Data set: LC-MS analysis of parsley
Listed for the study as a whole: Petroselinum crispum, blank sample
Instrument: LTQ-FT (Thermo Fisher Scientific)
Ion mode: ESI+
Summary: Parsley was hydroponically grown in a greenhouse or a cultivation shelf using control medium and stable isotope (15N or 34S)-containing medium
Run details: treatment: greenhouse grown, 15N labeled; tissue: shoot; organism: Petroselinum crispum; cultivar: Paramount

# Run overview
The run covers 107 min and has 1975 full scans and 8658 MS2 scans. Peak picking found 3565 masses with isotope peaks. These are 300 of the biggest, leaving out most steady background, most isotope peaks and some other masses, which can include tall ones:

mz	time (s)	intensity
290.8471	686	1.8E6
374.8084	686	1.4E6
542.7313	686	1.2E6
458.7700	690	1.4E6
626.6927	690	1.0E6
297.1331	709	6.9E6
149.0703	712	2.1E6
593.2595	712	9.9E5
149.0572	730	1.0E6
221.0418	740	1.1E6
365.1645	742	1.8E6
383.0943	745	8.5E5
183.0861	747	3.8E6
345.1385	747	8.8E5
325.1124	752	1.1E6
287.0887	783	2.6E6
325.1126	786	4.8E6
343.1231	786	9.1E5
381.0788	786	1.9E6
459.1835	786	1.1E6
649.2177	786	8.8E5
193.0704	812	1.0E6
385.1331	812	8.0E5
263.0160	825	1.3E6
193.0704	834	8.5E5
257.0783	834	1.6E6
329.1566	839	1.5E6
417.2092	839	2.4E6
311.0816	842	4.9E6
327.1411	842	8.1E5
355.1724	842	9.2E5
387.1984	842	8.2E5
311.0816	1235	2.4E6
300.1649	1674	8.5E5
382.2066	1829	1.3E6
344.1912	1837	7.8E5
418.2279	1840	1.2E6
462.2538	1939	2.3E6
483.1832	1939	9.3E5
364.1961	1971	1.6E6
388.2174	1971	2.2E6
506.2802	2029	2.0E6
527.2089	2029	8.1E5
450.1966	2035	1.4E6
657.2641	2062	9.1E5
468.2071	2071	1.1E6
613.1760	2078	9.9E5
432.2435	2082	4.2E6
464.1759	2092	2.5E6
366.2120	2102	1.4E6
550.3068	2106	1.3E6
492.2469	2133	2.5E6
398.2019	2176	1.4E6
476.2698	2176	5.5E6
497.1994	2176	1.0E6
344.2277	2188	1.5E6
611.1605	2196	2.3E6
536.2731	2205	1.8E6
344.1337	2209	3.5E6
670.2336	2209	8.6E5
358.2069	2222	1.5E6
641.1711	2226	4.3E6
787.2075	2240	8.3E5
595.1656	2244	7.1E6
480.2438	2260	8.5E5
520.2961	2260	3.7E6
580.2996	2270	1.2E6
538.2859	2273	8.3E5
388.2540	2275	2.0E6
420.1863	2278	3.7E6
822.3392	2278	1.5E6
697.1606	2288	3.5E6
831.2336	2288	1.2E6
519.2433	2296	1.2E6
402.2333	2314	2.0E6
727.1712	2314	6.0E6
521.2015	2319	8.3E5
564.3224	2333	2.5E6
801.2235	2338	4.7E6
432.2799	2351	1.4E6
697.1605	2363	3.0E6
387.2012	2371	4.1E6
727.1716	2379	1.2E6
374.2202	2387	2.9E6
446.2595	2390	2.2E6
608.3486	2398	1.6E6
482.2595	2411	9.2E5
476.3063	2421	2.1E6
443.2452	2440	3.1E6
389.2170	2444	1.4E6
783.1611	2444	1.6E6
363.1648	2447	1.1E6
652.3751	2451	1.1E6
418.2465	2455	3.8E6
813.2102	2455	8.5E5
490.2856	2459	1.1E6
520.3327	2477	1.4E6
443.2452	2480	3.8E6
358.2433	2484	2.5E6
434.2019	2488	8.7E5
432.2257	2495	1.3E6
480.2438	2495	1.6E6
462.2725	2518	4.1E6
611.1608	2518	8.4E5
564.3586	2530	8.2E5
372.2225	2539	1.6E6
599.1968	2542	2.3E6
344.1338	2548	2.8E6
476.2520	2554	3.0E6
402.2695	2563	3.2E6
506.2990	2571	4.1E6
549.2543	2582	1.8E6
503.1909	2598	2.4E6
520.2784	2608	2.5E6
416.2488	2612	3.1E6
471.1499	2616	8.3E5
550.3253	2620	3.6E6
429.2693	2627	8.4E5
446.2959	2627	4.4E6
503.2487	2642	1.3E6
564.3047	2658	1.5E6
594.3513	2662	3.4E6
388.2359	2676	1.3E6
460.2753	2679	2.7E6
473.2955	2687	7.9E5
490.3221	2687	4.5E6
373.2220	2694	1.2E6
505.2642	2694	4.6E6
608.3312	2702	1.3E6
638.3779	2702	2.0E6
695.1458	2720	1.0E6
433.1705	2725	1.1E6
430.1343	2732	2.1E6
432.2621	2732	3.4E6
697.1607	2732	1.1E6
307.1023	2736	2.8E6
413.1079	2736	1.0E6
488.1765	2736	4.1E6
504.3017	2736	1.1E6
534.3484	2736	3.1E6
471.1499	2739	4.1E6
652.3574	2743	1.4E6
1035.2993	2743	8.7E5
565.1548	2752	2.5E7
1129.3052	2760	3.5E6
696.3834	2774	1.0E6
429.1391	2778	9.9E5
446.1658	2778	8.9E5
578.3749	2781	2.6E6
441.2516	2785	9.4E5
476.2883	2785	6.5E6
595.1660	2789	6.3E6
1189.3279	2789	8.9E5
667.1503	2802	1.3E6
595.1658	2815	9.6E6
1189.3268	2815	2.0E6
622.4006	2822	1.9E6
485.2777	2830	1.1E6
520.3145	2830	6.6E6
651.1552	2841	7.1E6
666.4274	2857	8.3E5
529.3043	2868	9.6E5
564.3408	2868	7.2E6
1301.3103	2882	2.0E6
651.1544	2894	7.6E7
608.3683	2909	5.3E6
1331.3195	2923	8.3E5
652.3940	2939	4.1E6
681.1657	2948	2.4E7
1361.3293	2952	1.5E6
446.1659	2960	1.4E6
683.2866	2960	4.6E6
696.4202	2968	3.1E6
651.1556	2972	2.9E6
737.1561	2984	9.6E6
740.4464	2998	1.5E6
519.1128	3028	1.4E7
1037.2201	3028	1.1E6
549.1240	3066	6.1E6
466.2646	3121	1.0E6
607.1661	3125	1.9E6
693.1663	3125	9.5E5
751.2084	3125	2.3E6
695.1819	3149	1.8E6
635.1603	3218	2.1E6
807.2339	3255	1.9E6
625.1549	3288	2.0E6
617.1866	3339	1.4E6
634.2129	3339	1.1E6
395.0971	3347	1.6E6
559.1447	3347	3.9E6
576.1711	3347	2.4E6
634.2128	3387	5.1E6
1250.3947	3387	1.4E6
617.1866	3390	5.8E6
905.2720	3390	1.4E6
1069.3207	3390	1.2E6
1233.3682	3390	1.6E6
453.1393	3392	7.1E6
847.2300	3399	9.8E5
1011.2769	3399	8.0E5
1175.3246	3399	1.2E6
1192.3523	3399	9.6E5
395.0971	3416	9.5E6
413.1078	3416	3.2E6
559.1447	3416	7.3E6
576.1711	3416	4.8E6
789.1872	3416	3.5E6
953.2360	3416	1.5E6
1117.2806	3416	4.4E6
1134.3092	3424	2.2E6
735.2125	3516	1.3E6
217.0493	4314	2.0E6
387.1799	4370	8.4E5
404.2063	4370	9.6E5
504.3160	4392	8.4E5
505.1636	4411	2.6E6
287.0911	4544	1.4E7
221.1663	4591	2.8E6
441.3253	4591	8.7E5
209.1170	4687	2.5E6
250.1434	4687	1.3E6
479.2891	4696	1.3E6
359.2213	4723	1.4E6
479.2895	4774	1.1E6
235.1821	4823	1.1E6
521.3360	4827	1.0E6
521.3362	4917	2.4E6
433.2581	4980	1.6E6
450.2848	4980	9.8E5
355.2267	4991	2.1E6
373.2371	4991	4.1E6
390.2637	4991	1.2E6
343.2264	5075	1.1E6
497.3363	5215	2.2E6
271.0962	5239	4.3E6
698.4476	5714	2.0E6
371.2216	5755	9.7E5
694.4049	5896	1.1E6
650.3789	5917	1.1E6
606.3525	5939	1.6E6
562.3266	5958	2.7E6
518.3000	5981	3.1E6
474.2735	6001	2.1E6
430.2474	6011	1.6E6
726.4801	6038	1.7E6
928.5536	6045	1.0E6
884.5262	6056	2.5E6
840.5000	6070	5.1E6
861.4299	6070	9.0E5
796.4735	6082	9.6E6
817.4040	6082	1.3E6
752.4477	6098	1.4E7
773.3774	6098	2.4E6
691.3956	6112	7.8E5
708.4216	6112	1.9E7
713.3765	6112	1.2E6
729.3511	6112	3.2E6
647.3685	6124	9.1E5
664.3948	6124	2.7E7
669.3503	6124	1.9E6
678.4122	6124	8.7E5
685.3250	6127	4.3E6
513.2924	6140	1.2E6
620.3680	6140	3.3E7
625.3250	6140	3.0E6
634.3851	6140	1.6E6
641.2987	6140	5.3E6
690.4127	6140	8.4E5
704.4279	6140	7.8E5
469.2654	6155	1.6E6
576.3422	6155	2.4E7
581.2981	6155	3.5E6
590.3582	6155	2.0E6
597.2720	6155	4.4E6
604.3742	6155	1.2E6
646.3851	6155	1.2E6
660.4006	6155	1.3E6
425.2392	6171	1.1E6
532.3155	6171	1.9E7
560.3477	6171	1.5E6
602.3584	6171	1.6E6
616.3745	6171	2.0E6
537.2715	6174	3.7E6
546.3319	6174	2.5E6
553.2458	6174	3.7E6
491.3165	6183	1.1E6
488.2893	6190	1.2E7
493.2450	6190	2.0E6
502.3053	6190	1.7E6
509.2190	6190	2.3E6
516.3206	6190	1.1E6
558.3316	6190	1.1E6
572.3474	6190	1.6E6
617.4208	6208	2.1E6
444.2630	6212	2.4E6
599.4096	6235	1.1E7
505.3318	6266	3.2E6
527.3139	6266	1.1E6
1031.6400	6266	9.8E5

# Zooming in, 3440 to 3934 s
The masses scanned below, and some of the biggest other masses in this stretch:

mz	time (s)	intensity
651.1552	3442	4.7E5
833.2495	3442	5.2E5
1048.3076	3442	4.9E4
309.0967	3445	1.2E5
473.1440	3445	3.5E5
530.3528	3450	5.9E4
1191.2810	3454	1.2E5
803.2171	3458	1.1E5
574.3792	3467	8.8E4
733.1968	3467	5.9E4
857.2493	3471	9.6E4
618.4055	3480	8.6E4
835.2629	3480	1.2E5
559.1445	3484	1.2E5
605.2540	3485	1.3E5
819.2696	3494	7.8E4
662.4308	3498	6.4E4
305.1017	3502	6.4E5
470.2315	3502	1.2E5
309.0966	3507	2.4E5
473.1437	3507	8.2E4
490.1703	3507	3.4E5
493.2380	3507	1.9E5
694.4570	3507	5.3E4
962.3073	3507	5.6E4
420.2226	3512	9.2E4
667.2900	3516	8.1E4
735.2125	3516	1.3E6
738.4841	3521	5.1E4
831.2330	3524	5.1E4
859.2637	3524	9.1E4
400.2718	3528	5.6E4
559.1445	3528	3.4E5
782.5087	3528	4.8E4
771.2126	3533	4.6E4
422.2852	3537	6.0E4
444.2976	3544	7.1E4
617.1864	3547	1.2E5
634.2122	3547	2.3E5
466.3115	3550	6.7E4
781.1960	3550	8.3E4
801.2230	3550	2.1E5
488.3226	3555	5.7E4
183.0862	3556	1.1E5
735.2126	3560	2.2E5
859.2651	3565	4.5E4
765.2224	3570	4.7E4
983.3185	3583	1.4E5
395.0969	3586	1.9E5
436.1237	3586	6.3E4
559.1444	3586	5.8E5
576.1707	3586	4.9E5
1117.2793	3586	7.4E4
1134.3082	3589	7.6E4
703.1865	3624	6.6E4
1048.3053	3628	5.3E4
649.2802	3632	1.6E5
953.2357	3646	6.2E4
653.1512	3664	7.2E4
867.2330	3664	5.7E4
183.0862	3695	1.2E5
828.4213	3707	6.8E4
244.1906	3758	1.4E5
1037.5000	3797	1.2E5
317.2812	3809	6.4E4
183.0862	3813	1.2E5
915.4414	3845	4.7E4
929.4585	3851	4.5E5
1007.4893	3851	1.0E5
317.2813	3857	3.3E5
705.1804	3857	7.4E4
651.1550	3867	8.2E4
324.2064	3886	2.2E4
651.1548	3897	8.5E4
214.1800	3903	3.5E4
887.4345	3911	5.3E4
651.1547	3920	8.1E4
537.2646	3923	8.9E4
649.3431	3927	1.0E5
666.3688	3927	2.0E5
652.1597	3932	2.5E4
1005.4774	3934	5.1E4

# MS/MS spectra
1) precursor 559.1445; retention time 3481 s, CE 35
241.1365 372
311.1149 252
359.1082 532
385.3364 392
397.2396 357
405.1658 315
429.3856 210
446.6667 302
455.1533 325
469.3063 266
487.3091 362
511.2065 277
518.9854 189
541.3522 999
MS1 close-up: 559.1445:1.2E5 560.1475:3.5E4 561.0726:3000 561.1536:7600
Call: Ion formula probably C27H27O13+. Much of the strong signal is not assigned to this ion.

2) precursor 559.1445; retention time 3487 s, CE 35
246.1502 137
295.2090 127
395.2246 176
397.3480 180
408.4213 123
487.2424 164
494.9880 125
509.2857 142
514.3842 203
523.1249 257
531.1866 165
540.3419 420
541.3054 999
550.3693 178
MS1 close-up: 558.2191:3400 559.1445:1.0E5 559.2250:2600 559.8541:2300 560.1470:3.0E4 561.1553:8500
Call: Ion formula probably C27H27O13+. Much of the strong signal is not assigned to this ion.

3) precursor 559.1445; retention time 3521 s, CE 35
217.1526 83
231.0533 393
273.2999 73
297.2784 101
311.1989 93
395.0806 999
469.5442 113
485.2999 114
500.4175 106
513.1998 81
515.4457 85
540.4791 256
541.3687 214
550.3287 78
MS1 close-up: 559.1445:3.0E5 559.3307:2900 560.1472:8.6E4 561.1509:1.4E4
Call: Ion formula probably C27H27O13+. Much of the strong signal is not assigned to this ion.

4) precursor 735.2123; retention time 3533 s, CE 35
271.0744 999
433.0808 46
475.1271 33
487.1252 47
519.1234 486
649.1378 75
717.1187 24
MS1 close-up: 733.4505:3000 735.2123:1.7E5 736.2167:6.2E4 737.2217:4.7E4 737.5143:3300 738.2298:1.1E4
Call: Candidate ion formulas, none certain: C28H40N4O17P+, score 0.12. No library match.

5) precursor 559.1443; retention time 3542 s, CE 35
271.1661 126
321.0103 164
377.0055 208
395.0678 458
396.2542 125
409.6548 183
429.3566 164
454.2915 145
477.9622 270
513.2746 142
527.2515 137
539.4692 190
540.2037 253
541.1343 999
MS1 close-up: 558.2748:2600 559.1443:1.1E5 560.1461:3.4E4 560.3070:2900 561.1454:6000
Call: Mass differences fit H2O to 541.1343. Candidate ion formulas, none certain: C25H29ClN2NaO9+, score 0.13. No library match.

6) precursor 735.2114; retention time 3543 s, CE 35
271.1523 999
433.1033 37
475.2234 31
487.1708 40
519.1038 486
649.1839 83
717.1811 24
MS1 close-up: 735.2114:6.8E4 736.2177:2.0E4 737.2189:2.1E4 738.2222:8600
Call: Candidate ion formulas, none certain: C45H33F2N2O4S+, score 0.12. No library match.

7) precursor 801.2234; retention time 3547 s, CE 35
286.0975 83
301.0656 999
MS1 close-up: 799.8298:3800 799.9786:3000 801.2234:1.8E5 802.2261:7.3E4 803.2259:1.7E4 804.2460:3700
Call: Ion formula probably C38H41O19+.

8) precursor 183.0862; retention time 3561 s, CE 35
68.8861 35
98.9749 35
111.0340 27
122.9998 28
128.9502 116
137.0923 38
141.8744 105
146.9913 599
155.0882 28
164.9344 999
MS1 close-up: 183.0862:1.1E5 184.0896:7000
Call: Ion formula probably C6H15O6+. Much of the strong signal is not assigned to this ion.

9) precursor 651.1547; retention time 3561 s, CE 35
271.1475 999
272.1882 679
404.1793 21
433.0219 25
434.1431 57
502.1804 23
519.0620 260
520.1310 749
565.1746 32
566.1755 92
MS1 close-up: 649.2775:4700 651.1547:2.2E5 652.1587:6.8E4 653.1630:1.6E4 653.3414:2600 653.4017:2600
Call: Candidate ion formulas, none certain: C37H26F3N2O4S+, score 0.28; C40H25F2N2O3S+, score 0.23. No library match.

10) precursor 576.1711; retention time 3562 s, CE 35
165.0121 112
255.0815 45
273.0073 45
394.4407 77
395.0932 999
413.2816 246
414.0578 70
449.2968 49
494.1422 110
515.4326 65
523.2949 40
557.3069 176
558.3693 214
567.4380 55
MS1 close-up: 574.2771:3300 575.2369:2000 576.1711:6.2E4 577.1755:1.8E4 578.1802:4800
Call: Ion formula probably C27H30NO13+.
Assigned peaks:
494.1422: C23H26O12+•
395.0932: C25H15O5+
255.0815: C19H11O+

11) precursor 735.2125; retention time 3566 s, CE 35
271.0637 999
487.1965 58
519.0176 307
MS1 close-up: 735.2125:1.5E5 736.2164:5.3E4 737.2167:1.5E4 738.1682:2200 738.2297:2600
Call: Candidate ion formulas, none certain: C28H40N4O17P+, score 0.13. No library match.

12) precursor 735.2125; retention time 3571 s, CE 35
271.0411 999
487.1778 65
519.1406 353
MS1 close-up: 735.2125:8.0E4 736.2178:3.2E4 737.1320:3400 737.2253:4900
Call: Candidate ion formulas, none certain: C28H40N4O17P+, score 0.09. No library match.

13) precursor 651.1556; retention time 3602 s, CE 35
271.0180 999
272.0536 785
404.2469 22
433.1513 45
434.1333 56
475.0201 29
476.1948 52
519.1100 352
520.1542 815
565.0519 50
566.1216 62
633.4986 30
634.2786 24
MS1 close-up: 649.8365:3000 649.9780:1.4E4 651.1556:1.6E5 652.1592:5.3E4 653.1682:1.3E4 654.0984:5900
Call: Candidate ion formulas, none certain: C37H26F3N2O4S+, score 0.40. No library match.

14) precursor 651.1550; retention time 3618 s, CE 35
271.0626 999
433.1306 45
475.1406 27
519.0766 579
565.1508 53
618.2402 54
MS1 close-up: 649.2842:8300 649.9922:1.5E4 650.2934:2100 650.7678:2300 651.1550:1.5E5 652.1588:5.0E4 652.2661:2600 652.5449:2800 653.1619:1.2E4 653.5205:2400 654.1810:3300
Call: Ion formula probably C29H31O17+.

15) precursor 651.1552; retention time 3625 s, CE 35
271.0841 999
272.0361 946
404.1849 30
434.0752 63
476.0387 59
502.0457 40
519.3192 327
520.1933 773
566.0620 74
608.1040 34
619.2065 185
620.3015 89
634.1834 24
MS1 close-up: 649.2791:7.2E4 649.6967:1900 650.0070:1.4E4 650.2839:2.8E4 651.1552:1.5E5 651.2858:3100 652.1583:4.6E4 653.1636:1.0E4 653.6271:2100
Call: Candidate ion formulas, none certain: C37H26F3N2O4S+, score 0.33. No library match.

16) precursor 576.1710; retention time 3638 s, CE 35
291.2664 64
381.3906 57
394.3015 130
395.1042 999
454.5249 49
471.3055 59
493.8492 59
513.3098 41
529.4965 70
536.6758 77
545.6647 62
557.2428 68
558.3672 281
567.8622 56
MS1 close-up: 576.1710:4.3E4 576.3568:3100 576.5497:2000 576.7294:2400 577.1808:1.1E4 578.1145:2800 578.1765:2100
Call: Ion formula probably C27H30NO13+.
Assigned peaks:
395.1042: C14H21NO12+•

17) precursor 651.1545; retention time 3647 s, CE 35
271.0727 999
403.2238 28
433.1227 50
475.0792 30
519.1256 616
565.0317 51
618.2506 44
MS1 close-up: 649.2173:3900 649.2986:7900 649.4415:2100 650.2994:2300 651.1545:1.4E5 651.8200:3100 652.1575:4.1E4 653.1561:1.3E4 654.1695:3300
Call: Candidate ion formulas, none certain: C23H32N4O16P+, score 0.13. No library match.

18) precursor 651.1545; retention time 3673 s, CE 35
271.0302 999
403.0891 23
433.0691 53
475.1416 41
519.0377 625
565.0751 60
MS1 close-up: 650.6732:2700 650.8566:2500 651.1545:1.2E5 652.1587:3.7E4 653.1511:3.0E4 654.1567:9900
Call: Candidate ion formulas, none certain: C23H32N4O16P+, score 0.14. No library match.

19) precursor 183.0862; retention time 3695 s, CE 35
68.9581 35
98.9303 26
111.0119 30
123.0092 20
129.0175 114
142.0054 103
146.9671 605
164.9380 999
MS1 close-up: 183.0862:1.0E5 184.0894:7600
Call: Ion formula probably C6H15O6+. Much of the strong signal is not assigned to this ion.

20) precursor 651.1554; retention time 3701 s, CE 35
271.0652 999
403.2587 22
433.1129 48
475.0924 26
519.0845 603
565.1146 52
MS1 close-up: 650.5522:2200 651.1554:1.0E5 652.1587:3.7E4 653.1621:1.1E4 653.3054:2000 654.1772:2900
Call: Composition C29H31O17+; not identified further. This scan alone may not settle the call.
Assigned peaks:
433.1129: C21H21O10+
271.0652: C8H15O10+

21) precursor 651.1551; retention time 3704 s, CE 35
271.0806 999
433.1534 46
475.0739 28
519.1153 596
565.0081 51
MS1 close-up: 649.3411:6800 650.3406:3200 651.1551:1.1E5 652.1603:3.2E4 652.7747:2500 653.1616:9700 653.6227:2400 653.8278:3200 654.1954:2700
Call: Composition C29H31O17+; not identified further. This scan alone may not settle the call.
Assigned peaks:
519.1153: C24H23O13+
271.0806: C12H15O7+

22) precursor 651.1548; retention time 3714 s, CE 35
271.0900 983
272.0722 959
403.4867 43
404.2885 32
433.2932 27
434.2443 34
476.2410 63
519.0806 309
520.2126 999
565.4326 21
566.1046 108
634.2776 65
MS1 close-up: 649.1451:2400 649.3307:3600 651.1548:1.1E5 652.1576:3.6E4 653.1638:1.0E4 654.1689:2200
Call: Composition C29H31O17+; not identified further. This scan alone may not settle the call. Much of the strong signal is not assigned to this ion.

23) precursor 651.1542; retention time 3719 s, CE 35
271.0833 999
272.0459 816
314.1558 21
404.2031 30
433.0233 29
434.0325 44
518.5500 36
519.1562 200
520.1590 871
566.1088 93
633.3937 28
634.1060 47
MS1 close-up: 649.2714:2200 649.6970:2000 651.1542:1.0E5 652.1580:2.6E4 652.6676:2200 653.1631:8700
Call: Composition C29H31O17+; not identified further. This scan alone may not settle the call.
Assigned peaks:
520.1590: C25H28O12+•

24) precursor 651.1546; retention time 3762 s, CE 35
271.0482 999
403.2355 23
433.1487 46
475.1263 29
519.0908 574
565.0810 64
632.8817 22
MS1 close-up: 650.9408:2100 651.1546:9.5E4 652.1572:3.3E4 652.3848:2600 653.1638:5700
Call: Candidate ion formulas, none certain: C23H32N4O16P+, score 0.11. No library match.

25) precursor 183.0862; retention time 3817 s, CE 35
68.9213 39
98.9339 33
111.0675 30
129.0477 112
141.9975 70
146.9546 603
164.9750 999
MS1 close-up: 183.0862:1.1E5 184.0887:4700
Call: Ion formula probably C6H15O6+. Much of the strong signal is not assigned to this ion.

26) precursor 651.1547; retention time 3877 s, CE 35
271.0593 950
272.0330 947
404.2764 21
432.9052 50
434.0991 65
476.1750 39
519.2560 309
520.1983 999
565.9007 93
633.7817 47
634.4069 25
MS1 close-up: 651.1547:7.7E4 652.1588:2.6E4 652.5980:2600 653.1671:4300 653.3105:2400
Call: Composition C29H31O17+; not identified further. This scan alone may not settle the call.

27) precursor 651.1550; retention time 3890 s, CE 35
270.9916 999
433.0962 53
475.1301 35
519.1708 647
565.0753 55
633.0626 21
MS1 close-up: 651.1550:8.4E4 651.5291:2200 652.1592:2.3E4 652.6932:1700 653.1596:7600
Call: Composition C29H31O17+; not identified further. This scan alone may not settle the call.

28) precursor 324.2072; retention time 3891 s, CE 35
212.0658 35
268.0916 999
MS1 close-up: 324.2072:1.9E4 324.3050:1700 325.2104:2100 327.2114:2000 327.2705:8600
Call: Ion formula probably C20H26N3O+. This scan alone may not settle the call. Much of the strong signal is not assigned to this ion.

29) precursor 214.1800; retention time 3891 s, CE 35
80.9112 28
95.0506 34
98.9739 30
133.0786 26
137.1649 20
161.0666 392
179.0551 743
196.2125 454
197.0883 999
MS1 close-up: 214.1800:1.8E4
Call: Ion formula probably C12H24NO2+. Much of the strong signal is not assigned to this ion.

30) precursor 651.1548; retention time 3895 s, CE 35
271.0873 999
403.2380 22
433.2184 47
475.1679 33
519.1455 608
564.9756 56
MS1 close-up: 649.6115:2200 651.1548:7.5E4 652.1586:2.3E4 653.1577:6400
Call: Composition C29H31O17+; not identified further. This scan alone may not settle the call. Much of the strong signal is not assigned to this ion.

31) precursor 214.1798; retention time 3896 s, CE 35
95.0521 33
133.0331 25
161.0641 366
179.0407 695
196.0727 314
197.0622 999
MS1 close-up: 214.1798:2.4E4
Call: Ion formula probably C12H24NO2+. This scan alone may not settle the call. Much of the strong signal is not assigned to this ion.

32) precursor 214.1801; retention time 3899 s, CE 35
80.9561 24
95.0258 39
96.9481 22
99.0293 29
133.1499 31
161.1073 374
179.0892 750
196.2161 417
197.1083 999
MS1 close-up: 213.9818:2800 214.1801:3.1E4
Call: Ion formula probably C12H24NO2+. Much of the strong signal is not assigned to this ion.

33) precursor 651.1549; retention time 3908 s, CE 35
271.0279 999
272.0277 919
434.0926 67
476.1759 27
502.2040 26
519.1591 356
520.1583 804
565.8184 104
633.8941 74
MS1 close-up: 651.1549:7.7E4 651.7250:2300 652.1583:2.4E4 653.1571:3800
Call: Candidate ion formulas, none certain: C23H32N4O16P+, score 0.09. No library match.

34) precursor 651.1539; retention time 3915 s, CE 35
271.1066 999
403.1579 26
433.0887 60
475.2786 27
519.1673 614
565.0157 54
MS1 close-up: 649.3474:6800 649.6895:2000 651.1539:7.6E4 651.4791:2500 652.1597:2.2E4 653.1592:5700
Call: Candidate ion formulas, none certain: C23H32N4O16P+, score 0.13. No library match.

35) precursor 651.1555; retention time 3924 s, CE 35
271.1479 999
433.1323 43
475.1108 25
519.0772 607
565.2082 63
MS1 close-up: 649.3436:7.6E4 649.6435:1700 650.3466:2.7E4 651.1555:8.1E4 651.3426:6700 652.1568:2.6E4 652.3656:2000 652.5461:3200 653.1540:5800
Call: Candidate ion formulas, none certain: C21H37N2O17P2+, score 0.39. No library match.

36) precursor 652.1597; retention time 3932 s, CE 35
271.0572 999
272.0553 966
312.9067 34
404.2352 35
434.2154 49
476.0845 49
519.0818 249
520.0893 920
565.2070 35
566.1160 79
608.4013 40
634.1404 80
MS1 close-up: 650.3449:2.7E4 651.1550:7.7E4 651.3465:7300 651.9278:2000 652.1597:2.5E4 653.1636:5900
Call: Candidate ion formulas, none certain: C20H35N3O19P+, score 0.47. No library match.

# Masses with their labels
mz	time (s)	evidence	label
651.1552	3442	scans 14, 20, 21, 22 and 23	tentatively C29H31O17+
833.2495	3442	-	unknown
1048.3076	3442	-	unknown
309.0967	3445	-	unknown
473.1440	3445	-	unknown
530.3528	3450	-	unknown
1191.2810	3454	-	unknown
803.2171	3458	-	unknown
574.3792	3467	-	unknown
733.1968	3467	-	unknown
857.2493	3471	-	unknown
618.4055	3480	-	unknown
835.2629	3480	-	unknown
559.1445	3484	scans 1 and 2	tentatively C27H27O13+ (the spectrum may be mixed)
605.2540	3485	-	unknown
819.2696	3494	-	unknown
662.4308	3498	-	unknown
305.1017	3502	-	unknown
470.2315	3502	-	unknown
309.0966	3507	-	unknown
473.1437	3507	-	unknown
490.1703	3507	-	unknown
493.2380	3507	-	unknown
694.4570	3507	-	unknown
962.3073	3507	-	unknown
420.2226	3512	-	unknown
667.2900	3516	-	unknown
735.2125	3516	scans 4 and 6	unknown
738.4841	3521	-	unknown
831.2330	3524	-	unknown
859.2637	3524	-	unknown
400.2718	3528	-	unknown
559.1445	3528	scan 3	tentatively C27H27O13+ (the spectrum may be mixed)
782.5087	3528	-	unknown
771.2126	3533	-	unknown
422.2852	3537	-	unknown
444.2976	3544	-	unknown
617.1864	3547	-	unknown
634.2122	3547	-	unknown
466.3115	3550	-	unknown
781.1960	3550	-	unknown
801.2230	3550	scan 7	tentatively C38H41O19+
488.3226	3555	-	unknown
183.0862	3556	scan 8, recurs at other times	tentatively C6H15O6+ (the spectrum may be mixed) (perhaps background, or a peak's tail)
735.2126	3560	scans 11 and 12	unknown
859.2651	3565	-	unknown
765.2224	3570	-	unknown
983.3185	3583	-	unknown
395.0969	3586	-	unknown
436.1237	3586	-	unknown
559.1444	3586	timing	probably [M+H]+ of the molecule that gives 576.1707 (tentatively C27H26O13)
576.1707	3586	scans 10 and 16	tentatively C27H30NO13+, which with 559.1444, 1117.2793 and 1134.3082 fits [M+NH4]+ of C27H26O13
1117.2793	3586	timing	probably [2M+H]+ of the molecule that gives 576.1707 (tentatively C27H26O13)
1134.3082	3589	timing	probably [2M+NH4]+ of the molecule that gives 576.1707 (tentatively C27H26O13)
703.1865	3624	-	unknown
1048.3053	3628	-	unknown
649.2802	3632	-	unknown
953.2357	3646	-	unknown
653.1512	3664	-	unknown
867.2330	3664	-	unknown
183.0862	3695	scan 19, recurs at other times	tentatively C6H15O6+ (the spectrum may be mixed) (perhaps background, or a peak's tail)
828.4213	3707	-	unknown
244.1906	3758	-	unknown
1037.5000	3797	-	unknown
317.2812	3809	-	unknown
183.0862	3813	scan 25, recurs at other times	tentatively C6H15O6+ (the spectrum may be mixed) (perhaps background, or a peak's tail)
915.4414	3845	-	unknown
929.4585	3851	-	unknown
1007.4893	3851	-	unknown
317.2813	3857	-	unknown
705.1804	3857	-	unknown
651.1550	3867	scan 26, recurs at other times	probably C29H31O17+ (perhaps background, or a peak's tail)
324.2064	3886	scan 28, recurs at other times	tentatively C20H26N3O+ (the spectrum may be mixed) (perhaps background, or a peak's tail)
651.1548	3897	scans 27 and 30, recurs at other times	probably C29H31O17+ (perhaps background, or a peak's tail)
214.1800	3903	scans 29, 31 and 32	tentatively C12H24NO2+ (the spectrum may be mixed)
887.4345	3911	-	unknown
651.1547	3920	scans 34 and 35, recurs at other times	unknown (perhaps background, or a peak's tail)
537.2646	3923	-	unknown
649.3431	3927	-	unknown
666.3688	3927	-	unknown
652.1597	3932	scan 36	unknown
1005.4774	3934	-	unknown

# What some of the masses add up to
- At 3586 s, 4 masses probably come from one molecule, C27H26O13: 576.1707 [M+NH4]+, 559.1444 [M+H]+, 1117.2793 [2M+H]+ and 1134.3082 [2M+NH4]+.